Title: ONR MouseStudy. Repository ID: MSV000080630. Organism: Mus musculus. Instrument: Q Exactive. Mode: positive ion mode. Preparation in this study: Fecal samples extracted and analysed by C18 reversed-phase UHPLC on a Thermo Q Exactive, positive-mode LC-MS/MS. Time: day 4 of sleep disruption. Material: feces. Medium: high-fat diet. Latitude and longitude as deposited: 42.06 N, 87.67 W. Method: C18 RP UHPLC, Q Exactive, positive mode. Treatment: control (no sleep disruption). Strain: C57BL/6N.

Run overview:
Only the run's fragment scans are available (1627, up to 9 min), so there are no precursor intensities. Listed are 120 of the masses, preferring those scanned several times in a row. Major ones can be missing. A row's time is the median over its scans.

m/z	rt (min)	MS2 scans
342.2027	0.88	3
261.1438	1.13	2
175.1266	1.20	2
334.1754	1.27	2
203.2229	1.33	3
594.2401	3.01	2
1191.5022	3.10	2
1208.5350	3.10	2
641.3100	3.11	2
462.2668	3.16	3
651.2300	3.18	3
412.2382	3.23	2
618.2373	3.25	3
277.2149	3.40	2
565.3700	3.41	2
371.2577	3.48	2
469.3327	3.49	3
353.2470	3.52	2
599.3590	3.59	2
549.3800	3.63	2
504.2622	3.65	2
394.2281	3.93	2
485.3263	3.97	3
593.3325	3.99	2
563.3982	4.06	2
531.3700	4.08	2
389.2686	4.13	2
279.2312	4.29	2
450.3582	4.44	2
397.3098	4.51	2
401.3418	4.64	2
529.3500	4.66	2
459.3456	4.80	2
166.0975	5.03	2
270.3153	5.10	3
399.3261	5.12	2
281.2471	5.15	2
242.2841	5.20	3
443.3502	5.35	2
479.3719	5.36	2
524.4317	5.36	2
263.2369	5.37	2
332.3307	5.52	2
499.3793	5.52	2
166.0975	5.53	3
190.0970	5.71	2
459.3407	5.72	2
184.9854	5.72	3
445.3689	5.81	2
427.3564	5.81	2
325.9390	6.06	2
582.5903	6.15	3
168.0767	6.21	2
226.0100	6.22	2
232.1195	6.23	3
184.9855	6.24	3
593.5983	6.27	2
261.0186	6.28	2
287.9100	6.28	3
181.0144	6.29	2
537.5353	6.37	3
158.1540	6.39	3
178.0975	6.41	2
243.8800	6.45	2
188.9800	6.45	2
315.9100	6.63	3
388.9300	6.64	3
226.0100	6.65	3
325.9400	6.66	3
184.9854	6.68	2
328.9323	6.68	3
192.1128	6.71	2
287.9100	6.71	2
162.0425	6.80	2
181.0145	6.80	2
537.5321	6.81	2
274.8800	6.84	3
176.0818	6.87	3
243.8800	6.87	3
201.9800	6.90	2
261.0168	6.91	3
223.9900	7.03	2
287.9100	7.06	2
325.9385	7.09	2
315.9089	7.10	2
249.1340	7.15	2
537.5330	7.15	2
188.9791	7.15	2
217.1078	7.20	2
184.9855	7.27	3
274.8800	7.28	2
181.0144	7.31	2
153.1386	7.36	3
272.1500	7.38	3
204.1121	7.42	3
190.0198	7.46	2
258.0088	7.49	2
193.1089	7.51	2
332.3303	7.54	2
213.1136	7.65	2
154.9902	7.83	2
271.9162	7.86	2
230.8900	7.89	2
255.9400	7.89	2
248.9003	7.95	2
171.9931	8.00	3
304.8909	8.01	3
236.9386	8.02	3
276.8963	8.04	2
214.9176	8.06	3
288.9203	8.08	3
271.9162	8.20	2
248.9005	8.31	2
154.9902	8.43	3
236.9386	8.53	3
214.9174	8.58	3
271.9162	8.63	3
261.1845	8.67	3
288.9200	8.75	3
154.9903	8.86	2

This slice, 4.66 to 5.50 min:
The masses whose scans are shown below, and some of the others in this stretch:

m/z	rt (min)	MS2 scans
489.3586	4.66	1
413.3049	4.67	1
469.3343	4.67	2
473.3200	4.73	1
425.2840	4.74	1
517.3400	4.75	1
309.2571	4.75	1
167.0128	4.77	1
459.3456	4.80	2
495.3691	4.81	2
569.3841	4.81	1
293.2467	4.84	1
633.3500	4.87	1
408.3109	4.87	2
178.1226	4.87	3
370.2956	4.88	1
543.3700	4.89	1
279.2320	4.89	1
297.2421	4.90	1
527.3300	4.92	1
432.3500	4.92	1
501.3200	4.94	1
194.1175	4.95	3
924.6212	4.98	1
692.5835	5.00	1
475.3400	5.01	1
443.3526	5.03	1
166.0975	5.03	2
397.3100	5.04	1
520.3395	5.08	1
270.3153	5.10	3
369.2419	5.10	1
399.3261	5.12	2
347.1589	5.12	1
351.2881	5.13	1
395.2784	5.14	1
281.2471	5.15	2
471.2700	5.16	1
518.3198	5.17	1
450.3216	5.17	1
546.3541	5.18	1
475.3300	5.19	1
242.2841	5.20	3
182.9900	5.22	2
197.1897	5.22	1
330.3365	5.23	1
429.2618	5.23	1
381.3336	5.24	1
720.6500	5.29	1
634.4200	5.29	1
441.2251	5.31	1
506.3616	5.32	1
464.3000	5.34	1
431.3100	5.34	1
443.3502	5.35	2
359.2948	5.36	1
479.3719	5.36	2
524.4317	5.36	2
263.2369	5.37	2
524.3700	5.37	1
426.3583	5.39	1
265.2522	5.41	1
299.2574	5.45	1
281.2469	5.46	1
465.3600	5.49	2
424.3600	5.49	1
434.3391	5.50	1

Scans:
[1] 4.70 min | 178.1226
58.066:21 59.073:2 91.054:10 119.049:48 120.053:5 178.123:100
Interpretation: The ion is C11H16NO+.
Possible structures for C11H16NO [M]+ (probability): (3-formylphenyl)methyl-trimethylazanium, C[N+](C)(C)Cc1cccc(C=O)c1 (34%); (2-formylphenyl)methyl-trimethylazanium, C[N+](C)(C)Cc1ccccc1C=O (27%); trimethyl(phenacyl)azanium, C[N+](C)(C)CC(=O)c1ccccc1 (16%); (4-formylphenyl)methyl-trimethylazanium, C[N+](C)(C)Cc1ccc(C=O)cc1 (4%); other (19%)
Peak formulas, by exact mass: m/z 178.123 C11H16NO+ (precursor); m/z 119.049 C8H7O+ loss of C3H9N; m/z 91.054 C7H7+ loss of C4H9NO; m/z 58.066 C3H8N+

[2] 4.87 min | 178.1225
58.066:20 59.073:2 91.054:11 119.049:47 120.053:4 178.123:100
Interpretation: The ion is C11H16NO+.
Possible structures for C11H16NO [M]+ (probability): (3-formylphenyl)methyl-trimethylazanium, C[N+](C)(C)Cc1cccc(C=O)c1 (34%); (2-formylphenyl)methyl-trimethylazanium, C[N+](C)(C)Cc1ccccc1C=O (27%); trimethyl(phenacyl)azanium, C[N+](C)(C)CC(=O)c1ccccc1 (16%); (4-formylphenyl)methyl-trimethylazanium, C[N+](C)(C)Cc1ccc(C=O)cc1 (4%); other (19%)
Peak formulas, by exact mass: m/z 178.123 C11H16NO+ (precursor); m/z 119.049 C8H7O+ loss of C3H9N; m/z 91.054 C7H7+ loss of C4H9NO; m/z 58.066 C3H8N+

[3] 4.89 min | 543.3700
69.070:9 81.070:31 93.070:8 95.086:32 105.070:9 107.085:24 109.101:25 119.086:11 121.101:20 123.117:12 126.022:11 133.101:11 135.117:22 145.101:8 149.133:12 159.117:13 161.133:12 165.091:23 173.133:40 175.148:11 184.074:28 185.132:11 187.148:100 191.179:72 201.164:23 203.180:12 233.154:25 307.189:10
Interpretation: C33H51O6+; most likely C33H50O6 as [M+H]+. No structure assigned.
Peak formulas, by exact mass: m/z 307.189 C18H27O4+; m/z 233.154 C15H21O2+; m/z 203.180 C15H23+; m/z 201.164 C15H21+; m/z 191.179 C14H23+; m/z 187.148 C14H19+; m/z 185.132 C14H17+; m/z 175.148 C13H19+; m/z 173.133 C13H17+; m/z 165.091 C10H13O2+; m/z 161.133 C12H17+; m/z 159.117 C12H15+; m/z 149.133 C11H17+; m/z 145.101 C11H13+; m/z 135.117 C10H15+; m/z 133.101 C10H13+; m/z 123.117 C9H15+; m/z 121.101 C9H13+; m/z 119.086 C9H11+; m/z 109.101 C8H13+; m/z 107.085 C8H11+; m/z 105.070 C8H9+; m/z 95.086 C7H11+; m/z 93.070 C7H9+; m/z 81.070 C6H9+; m/z 69.070 C5H9+

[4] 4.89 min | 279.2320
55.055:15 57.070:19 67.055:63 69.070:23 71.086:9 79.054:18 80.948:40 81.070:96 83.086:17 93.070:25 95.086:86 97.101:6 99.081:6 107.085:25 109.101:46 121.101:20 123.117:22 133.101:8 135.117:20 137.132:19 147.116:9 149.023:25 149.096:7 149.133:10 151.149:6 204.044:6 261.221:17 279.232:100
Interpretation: The ion is C18H31O2+.
Peak formulas, by exact mass: m/z 279.232 C18H31O2+ (precursor); m/z 261.221 C18H29O+ loss of H2O; m/z 151.149 C11H19+; m/z 149.133 C11H17+; m/z 149.096 C10H13O+; m/z 147.116 C11H15+; m/z 137.132 C10H17+; m/z 135.117 C10H15+; m/z 133.101 C10H13+; m/z 123.117 C9H15+; m/z 121.101 C9H13+; m/z 109.101 C8H13+; m/z 107.085 C8H11+; m/z 99.081 C6H11O+; m/z 97.101 C7H13+; m/z 95.086 C7H11+; m/z 93.070 C7H9+; m/z 83.086 C6H11+; m/z 81.070 C6H9+; m/z 79.054 C6H7+; m/z 71.086 C5H11+; m/z 69.070 C5H9+; m/z 67.055 C5H7+; m/z 57.070 C4H9+; m/z 55.055 C4H7+

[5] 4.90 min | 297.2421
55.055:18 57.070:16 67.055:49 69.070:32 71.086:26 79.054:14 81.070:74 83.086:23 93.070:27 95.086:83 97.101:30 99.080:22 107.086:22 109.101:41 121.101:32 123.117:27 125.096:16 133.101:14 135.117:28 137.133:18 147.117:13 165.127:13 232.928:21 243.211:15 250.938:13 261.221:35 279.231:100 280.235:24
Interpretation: Tentatively the lipid FA 18:1;O2 (C18H34O4, [M+H-H2O]+).
Peak formulas, by exact mass: m/z 279.231 C18H31O2+ loss of H2O; m/z 261.221 C18H29O+ loss of 2 H2O; m/z 243.211 C18H27+ loss of 3 H2O; m/z 165.127 C11H17O+; m/z 147.117 C11H15+; m/z 137.133 C10H17+; m/z 135.117 C10H15+; m/z 133.101 C10H13+; m/z 125.096 C8H13O+; m/z 123.117 C9H15+; m/z 121.101 C9H13+; m/z 109.101 C8H13+; m/z 107.086 C8H11+; m/z 99.080 C6H11O+; m/z 97.101 C7H13+; m/z 95.086 C7H11+; m/z 93.070 C7H9+; m/z 83.086 C6H11+; m/z 81.070 C6H9+; m/z 79.054 C6H7+; m/z 71.086 C5H11+; m/z 69.070 C5H9+; m/z 67.055 C5H7+; m/z 57.070 C4H9+; m/z 55.055 C4H7+

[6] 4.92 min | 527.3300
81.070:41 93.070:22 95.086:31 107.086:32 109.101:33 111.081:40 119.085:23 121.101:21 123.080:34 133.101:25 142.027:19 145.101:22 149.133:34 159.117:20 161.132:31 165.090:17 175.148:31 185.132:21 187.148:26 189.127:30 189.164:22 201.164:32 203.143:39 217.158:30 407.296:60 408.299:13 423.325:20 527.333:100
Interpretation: Ion formula probably C30H48NaO6+. Another ion of the same compound would help confirm this.
Peak formulas, by exact mass: m/z 527.333 C30H48NaO6+ (precursor); m/z 407.296 C28H39O2+; m/z 217.158 C15H21O+; m/z 203.143 C14H19O+; m/z 201.164 C15H21+; m/z 189.164 C14H21+; m/z 189.127 C13H17O+; m/z 187.148 C14H19+; m/z 185.132 C14H17+; m/z 175.148 C13H19+; m/z 165.090 C10H13O2+; m/z 161.132 C12H17+; m/z 159.117 C12H15+; m/z 149.133 C11H17+; m/z 145.101 C11H13+; m/z 142.027 C6H6O4+•; m/z 133.101 C10H13+; m/z 123.080 C8H11O+; m/z 121.101 C9H13+; m/z 119.085 C9H11+; m/z 111.081 C7H11O+; m/z 109.101 C8H13+; m/z 107.086 C8H11+; m/z 95.086 C7H11+; m/z 93.070 C7H9+; m/z 81.070 C6H9+

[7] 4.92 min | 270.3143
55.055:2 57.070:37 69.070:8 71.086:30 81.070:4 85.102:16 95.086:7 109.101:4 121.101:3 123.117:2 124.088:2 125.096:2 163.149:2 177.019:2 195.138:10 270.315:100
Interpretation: The ion is C18H40N+. Class: Organonitrogen compounds.
Peak formulas, by exact mass: m/z 270.315 C18H40N+ (precursor); m/z 85.102 C6H13+; m/z 71.086 C5H11+; m/z 69.070 C5H9+; m/z 57.070 C4H9+; m/z 55.055 C4H7+

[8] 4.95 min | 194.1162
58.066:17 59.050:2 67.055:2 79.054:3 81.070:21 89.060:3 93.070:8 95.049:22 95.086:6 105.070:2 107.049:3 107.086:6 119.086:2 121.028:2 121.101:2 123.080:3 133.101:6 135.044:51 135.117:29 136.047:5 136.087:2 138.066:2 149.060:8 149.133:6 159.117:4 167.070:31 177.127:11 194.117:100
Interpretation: The ion is C11H16NO2+.
Peak formulas, by exact mass: m/z 194.117 C11H16NO2+ (precursor); m/z 149.060 C9H9O2+ loss of C2H7N; m/z 135.117 C10H15+ loss of CHNO2; m/z 135.044 C8H7O2+ loss of C3H9N; m/z 133.101 C10H13+ loss of CH3NO2; m/z 123.080 C8H11O+ loss of C3H5NO; m/z 121.101 C9H13+ loss of C2H3NO2; m/z 119.086 C9H11+ loss of C2H5NO2; m/z 107.086 C8H11+ loss of C3H5NO2; m/z 107.049 C7H7O+ loss of C4H9NO; m/z 95.086 C7H11+ loss of C4H5NO2; m/z 95.049 C6H7O+ loss of C5H9NO; m/z 93.070 C7H9+; m/z 81.070 C6H9+; m/z 79.054 C6H7+; m/z 58.066 C3H8N+

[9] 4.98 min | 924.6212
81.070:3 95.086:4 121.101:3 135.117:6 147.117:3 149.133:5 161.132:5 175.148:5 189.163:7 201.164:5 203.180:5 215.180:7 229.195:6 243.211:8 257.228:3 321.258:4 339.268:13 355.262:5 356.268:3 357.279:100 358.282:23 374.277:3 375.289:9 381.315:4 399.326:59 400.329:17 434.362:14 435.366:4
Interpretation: Small ions: 149.133 C11H17+, 135.117 C10H15+.

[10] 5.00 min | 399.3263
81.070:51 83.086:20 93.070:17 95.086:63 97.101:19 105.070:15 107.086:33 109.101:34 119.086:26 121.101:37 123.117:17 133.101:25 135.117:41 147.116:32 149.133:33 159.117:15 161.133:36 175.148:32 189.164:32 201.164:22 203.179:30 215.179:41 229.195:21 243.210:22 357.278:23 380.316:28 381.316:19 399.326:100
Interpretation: The ion is C27H43O2+. Class: Steroids and steroid derivatives.
Peak formulas, by exact mass: m/z 399.326 C27H43O2+ (precursor); m/z 381.316 C27H41O+ loss of H2O; m/z 357.278 C24H37O2+ loss of C3H6; m/z 243.210 C18H27+; m/z 229.195 C17H25+; m/z 215.179 C16H23+; m/z 203.179 C15H23+; m/z 201.164 C15H21+; m/z 189.164 C14H21+; m/z 175.148 C13H19+; m/z 161.133 C12H17+; m/z 159.117 C12H15+; m/z 149.133 C11H17+; m/z 147.116 C11H15+; m/z 135.117 C10H15+; m/z 133.101 C10H13+; m/z 123.117 C9H15+; m/z 121.101 C9H13+; m/z 119.086 C9H11+; m/z 109.101 C8H13+; m/z 107.086 C8H11+; m/z 105.070 C8H9+; m/z 97.101 C7H13+; m/z 95.086 C7H11+; m/z 93.070 C7H9+; m/z 83.086 C6H11+; m/z 81.070 C6H9+

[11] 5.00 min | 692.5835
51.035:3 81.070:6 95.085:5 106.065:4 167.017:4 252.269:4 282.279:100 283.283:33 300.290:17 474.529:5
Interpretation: Small ions: 95.085 C7H11+, 81.070 C6H9+.

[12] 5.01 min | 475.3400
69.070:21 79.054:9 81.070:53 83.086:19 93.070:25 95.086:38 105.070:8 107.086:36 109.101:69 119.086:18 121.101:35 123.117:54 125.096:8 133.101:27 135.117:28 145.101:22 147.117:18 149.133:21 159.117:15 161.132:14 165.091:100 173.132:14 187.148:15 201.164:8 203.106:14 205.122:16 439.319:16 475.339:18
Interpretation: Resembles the [M+H]+ spectrum of Ergosterol peroxide (CC(C)C(C)C=CC(C)C1CCC2C1(C)CCC1C23C=CC2(CC(O)CCC12C)OO3, m/z 429.3363); the precursor differs by +CH2O2. That gives C29H46O5 ([M+H]+). Treat the relationship as a lead only.
Peak formulas, by exact mass: m/z 475.339 C29H47O5+ (precursor); m/z 439.319 C29H43O3+ loss of 2 H2O; m/z 205.122 C13H17O2+; m/z 203.106 C13H15O2+; m/z 187.148 C14H19+; m/z 173.132 C13H17+; m/z 165.091 C10H13O2+; m/z 161.132 C12H17+; m/z 159.117 C12H15+; m/z 149.133 C11H17+; m/z 147.117 C11H15+; m/z 145.101 C11H13+; m/z 135.117 C10H15+; m/z 133.101 C10H13+; m/z 123.117 C9H15+; m/z 121.101 C9H13+; m/z 119.086 C9H11+; m/z 109.101 C8H13+; m/z 107.086 C8H11+; m/z 105.070 C8H9+; m/z 95.086 C7H11+; m/z 93.070 C7H9+; m/z 83.086 C6H11+; m/z 81.070 C6H9+; m/z 79.054 C6H7+; m/z 69.070 C5H9+

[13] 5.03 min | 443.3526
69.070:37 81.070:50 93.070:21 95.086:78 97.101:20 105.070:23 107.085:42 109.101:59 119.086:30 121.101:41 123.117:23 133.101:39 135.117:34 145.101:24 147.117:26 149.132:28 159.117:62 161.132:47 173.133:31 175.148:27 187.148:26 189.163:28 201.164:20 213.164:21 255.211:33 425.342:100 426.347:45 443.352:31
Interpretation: The ion is C29H47O3+. Class: Steroids and steroid derivatives.
Peak formulas, by exact mass: m/z 443.352 C29H47O3+ (precursor); m/z 425.342 C29H45O2+ loss of H2O; m/z 255.211 C19H27+; m/z 213.164 C16H21+; m/z 201.164 C15H21+; m/z 189.163 C14H21+; m/z 187.148 C14H19+; m/z 175.148 C13H19+; m/z 173.133 C13H17+; m/z 161.132 C12H17+; m/z 159.117 C12H15+; m/z 149.132 C11H17+; m/z 147.117 C11H15+; m/z 145.101 C11H13+; m/z 135.117 C10H15+; m/z 133.101 C10H13+; m/z 123.117 C9H15+; m/z 121.101 C9H13+; m/z 119.086 C9H11+; m/z 109.101 C8H13+; m/z 107.085 C8H11+; m/z 105.070 C8H9+; m/z 97.101 C7H13+; m/z 95.086 C7H11+; m/z 93.070 C7H9+; m/z 81.070 C6H9+; m/z 69.070 C5H9+

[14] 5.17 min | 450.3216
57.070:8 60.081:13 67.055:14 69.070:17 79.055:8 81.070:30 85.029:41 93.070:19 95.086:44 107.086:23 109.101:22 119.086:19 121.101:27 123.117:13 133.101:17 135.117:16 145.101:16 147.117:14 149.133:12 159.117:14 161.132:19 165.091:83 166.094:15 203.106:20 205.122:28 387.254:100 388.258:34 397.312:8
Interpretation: Fragments are those of a acylcarnitine. Mass fits CAR 19:4;O, C26H43NO5, as [M+H]+.
Peak formulas, by exact mass: m/z 387.254 C24H35O4+; m/z 205.122 C13H17O2+; m/z 203.106 C13H15O2+; m/z 165.091 C10H13O2+; m/z 161.132 C12H17+; m/z 159.117 C12H15+; m/z 149.133 C11H17+; m/z 147.117 C11H15+; m/z 145.101 C11H13+; m/z 135.117 C10H15+; m/z 133.101 C10H13+; m/z 123.117 C9H15+; m/z 121.101 C9H13+; m/z 119.086 C9H11+; m/z 109.101 C8H13+; m/z 107.086 C8H11+; m/z 95.086 C7H11+; m/z 93.070 C7H9+; m/z 85.029 C4H5O2+; m/z 81.070 C6H9+; m/z 79.055 C6H7+; m/z 69.070 C5H9+; m/z 67.055 C5H7+; m/z 60.081 C3H10N+; m/z 57.070 C4H9+

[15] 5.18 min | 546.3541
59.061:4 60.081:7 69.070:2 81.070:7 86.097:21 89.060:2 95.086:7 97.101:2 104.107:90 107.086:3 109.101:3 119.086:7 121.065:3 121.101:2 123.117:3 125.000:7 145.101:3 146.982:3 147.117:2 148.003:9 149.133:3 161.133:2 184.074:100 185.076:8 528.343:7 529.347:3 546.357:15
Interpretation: Tentatively the lipid LPC 20:3 (C28H52NO7P, [M+H]+).
Peak formulas, by exact mass: m/z 546.357 C28H53NO7P+ (precursor); m/z 528.343 C28H51NO6P+ loss of H2O; m/z 184.074 C5H15NO4P+; m/z 125.000 C2H6O4P+; m/z 119.086 C9H11+; m/z 104.107 C5H14NO+; m/z 95.086 C7H11+; m/z 86.097 C5H12N+; m/z 81.070 C6H9+; m/z 60.081 C3H10N+

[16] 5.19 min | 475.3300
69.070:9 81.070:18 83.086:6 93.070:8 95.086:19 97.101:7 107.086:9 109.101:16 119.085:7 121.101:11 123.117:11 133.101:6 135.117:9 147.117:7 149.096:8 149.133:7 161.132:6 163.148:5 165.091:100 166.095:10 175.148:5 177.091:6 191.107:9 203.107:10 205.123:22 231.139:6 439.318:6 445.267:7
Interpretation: Small ions: 163.148 C12H19+, 161.132 C12H17+, 149.133 C11H17+, 147.117 C11H15+, 135.117 C10H15+, 133.101 C10H13+, 123.117 C9H15+, 121.101 C9H13+, 119.085 C9H11+, 109.101 C8H13+, 107.086 C8H11+, 97.101 C7H13+, 95.086 C7H11+, 93.070 C7H9+, 83.086 C6H11+, 81.070 C6H9+, 69.070 C5H9+.

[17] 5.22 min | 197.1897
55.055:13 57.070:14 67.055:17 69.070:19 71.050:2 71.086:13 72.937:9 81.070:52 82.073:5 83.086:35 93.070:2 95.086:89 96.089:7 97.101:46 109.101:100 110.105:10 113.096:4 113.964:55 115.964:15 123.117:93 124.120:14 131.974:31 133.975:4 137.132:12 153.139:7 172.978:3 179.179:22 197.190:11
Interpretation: The ion is C13H25O+.
Peak formulas, by exact mass: m/z 197.190 C13H25O+ (precursor); m/z 179.179 C13H23+ loss of H2O; m/z 137.132 C10H17+ loss of C3H8O; m/z 123.117 C9H15+ loss of C4H10O; m/z 113.096 C7H13O+ loss of C6H12; m/z 109.101 C8H13+ loss of C5H12O; m/z 97.101 C7H13+; m/z 95.086 C7H11+; m/z 83.086 C6H11+; m/z 81.070 C6H9+; m/z 71.086 C5H11+; m/z 69.070 C5H9+; m/z 67.055 C5H7+; m/z 57.070 C4H9+; m/z 55.055 C4H7+

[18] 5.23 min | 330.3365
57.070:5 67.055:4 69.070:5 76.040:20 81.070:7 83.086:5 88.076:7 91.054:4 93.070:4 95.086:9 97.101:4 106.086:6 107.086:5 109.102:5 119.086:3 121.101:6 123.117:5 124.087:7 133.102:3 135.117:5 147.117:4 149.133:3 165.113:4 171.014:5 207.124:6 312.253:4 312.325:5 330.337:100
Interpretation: The ion is C20H44NO2+.
Peak formulas, by exact mass: m/z 330.337 C20H44NO2+ (precursor); m/z 312.325 C20H42NO+ loss of H2O; m/z 149.133 C11H17+; m/z 135.117 C10H15+; m/z 123.117 C9H15+; m/z 121.101 C9H13+; m/z 109.102 C8H13+; m/z 107.086 C8H11+; m/z 97.101 C7H13+; m/z 95.086 C7H11+; m/z 93.070 C7H9+; m/z 83.086 C6H11+; m/z 81.070 C6H9+; m/z 69.070 C5H9+; m/z 67.055 C5H7+; m/z 57.070 C4H9+

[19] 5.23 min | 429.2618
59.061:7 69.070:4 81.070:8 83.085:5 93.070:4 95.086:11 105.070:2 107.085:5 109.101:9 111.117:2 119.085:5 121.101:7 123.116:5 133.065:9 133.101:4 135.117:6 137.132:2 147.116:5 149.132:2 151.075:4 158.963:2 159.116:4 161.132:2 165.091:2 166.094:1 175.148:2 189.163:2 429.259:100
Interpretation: Candidate ion formulas, none certain: C26H37O5+, score 0.86; C21H37N2O7+, score 0.10. Under C26H37O5+: fragments: 189.163 C14H21+, 175.148 C13H19+, 165.091 C10H13O2+, 161.132 C12H17+, 159.116 C12H15+, 151.075 C9H11O2+, 149.132 C11H17+, 147.116 C11H15+, 137.132 C10H17+, 135.117 C10H15+, 133.101 C10H13+, 133.065 C9H9O+, 123.116 C9H15+, 121.101 C9H13+, 119.085 C9H11+, 111.117 C8H15+, 109.101 C8H13+, 107.085 C8H11+, 105.070 C8H9+, 95.086 C7H11+, 93.070 C7H9+, 83.085 C6H11+, 81.070 C6H9+, 69.070 C5H9+.

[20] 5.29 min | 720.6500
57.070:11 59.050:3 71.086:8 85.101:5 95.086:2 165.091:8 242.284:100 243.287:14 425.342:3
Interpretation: Candidate ion formulas, none certain: C45H86NO5+, score 0.70. If right, neutral C45H82O5, [M+NH4]+. Under C45H86NO5+: peaks explained: 242.284 C16H36N+, 165.091 C10H13O2+, 85.101 C6H13+, 71.086 C5H11+, 57.070 C4H9+.

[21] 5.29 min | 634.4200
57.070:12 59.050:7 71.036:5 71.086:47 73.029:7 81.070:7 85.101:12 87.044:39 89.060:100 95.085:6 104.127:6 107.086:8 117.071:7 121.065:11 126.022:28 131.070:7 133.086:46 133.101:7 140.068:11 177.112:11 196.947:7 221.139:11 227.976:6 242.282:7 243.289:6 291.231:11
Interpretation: Small ions: 133.101 C10H13+, 117.071 C9H9+, 107.086 C8H11+, 95.085 C7H11+, 89.060 C4H9O2+, 87.044 C4H7O2+, 85.101 C6H13+, 81.070 C6H9+, 73.029 C3H5O2+, 71.086 C5H11+, 59.050 C3H7O+, 57.070 C4H9+. Commonly read as 89.060 (polyethylene glycol unit), though other structures fit.

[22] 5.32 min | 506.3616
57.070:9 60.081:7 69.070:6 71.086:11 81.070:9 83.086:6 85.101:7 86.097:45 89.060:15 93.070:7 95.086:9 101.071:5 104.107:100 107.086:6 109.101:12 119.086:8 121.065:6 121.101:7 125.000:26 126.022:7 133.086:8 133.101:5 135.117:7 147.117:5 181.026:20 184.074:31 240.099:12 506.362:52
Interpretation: C26H53NO6P+; most likely C26H52NO6P as [M+H]+. No structure assigned.
Peak formulas, by exact mass: m/z 506.362 C26H53NO6P+ (precursor); m/z 240.099 C8H19NO5P+; m/z 184.074 C5H15NO4P+; m/z 181.026 C5H10O5P+; m/z 147.117 C11H15+; m/z 135.117 C10H15+; m/z 133.101 C10H13+; m/z 125.000 C2H6O4P+; m/z 121.101 C9H13+; m/z 121.065 C8H9O+; m/z 119.086 C9H11+; m/z 109.101 C8H13+; m/z 107.086 C8H11+; m/z 104.107 C5H14NO+; m/z 95.086 C7H11+; m/z 93.070 C7H9+; m/z 86.097 C5H12N+; m/z 85.101 C6H13+; m/z 83.086 C6H11+; m/z 81.070 C6H9+; m/z 71.086 C5H11+; m/z 69.070 C5H9+; m/z 60.081 C3H10N+; m/z 57.070 C4H9+

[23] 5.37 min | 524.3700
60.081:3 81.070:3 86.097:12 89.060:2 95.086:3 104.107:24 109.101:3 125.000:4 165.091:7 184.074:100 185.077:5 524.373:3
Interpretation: Fragments are those of a lysophosphatidylcholine. Mass fits LPC 18:0, C26H54NO7P, as [M+H]+.
Peak formulas, by exact mass: m/z 524.373 C26H55NO7P+ (precursor); m/z 184.074 C5H15NO4P+; m/z 165.091 C10H13O2+; m/z 125.000 C2H6O4P+; m/z 104.107 C5H14NO+; m/z 86.097 C5H12N+

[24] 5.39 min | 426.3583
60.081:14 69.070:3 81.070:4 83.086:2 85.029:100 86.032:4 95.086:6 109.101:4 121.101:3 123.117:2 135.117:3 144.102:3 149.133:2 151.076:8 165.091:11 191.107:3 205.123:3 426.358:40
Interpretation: The ion is C25H48NO4+.
Peak formulas, by exact mass: m/z 426.358 C25H48NO4+ (precursor); m/z 165.091 C10H13O2+; m/z 151.076 C9H11O2+; m/z 95.086 C7H11+; m/z 85.029 C4H5O2+; m/z 81.070 C6H9+; m/z 60.081 C3H10N+

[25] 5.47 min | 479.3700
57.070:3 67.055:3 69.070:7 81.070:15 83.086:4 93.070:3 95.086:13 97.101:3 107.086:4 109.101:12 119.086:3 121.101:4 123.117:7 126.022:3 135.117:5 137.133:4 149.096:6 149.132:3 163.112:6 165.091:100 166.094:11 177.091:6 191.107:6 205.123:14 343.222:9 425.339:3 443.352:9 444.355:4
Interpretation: C29H51O5+; most likely C29H50O5 as [M+H]+. No structure assigned. Class: Prenol lipids.
Peak formulas, by exact mass: m/z 443.352 C29H47O3+ loss of 2 H2O; m/z 205.123 C13H17O2+; m/z 191.107 C12H15O2+; m/z 177.091 C11H13O2+; m/z 165.091 C10H13O2+; m/z 163.112 C11H15O+; m/z 149.096 C10H13O+; m/z 135.117 C10H15+; m/z 123.117 C9H15+; m/z 121.101 C9H13+; m/z 109.101 C8H13+; m/z 95.086 C7H11+; m/z 83.086 C6H11+; m/z 81.070 C6H9+; m/z 69.070 C5H9+

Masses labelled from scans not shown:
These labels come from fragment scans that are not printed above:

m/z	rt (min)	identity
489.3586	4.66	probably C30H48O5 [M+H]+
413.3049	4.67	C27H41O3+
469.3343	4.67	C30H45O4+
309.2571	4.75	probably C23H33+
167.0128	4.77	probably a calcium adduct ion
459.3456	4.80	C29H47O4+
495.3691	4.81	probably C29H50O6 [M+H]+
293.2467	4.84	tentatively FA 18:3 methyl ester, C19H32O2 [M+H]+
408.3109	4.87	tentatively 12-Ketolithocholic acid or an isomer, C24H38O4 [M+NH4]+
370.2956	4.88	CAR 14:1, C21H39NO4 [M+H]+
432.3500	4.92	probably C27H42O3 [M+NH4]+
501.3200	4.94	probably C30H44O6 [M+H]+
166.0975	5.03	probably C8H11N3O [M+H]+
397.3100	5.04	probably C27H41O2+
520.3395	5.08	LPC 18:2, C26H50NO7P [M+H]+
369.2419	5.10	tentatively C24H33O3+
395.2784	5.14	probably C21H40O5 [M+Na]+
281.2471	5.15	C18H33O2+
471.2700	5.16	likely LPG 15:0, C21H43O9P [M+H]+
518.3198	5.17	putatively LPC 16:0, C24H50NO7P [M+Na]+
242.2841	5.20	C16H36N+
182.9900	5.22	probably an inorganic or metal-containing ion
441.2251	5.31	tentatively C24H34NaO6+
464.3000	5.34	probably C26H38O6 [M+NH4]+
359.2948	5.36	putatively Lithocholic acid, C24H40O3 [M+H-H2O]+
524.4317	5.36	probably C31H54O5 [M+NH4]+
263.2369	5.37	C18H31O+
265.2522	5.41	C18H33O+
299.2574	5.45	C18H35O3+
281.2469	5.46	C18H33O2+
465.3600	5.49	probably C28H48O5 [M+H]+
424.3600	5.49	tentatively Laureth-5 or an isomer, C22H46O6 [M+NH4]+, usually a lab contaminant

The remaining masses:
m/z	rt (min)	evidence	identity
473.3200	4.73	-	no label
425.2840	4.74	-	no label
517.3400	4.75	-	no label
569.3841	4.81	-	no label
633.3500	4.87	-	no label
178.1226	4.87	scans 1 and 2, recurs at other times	C11H16NO+ (perhaps background, or a peak's tail)
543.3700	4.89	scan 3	probably C33H50O6 [M+H]+
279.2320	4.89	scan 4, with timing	probably [M+H-2H2O]+ of the molecule that gives 297.2421 (tentatively FA 18:1;O2)
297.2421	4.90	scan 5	tentatively FA 18:1;O2, C18H34O4 [M+H-H2O]+
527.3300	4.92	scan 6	tentatively C30H48NaO6+
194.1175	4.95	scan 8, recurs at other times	C11H16NO2+ (perhaps background, or a peak's tail)
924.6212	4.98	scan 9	no label
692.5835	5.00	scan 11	no label
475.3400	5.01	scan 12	probably C29H46O5 [M+H]+
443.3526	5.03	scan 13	C29H47O3+
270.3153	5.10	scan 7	C18H40N+
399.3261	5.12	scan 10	C27H43O2+
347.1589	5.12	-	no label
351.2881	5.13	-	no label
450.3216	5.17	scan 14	CAR 19:4;O, C26H43NO5 [M+H]+
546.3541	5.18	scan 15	tentatively LPC 20:3, C28H52NO7P [M+H]+
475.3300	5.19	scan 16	no label
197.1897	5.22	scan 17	C13H25O+
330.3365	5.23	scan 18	C20H44NO2+
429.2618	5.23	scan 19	no label
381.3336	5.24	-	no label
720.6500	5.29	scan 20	no label
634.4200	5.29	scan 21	no label
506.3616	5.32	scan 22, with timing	probably [M+H-H2O]+ of the molecule that gives 524.3700 (LPC 18:0)
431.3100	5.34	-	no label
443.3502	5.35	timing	probably [M+H-2H2O]+ of the molecule that gives 479.3719 (C29H50O5)
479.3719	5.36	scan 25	probably C29H50O5 [M+H]+
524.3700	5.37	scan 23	LPC 18:0, C26H54NO7P [M+H]+
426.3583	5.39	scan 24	C25H48NO4+
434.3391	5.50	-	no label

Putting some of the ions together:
- At 4.90 min, 2 masses probably come from one molecule, tentatively FA 18:1;O2 (C18H34O4): 297.2421 [M+H-H2O]+ and 279.2320 [M+H-2H2O]+.
- At 5.36 min, 2 masses probably come from one molecule, C29H50O5: 479.3719 [M+H]+ and 443.3502 [M+H-2H2O]+.
- At 5.37 min, 2 masses probably come from one molecule, LPC 18:0 (C26H54NO7P): 524.3700 [M+H]+ and 506.3616 [M+H-H2O]+.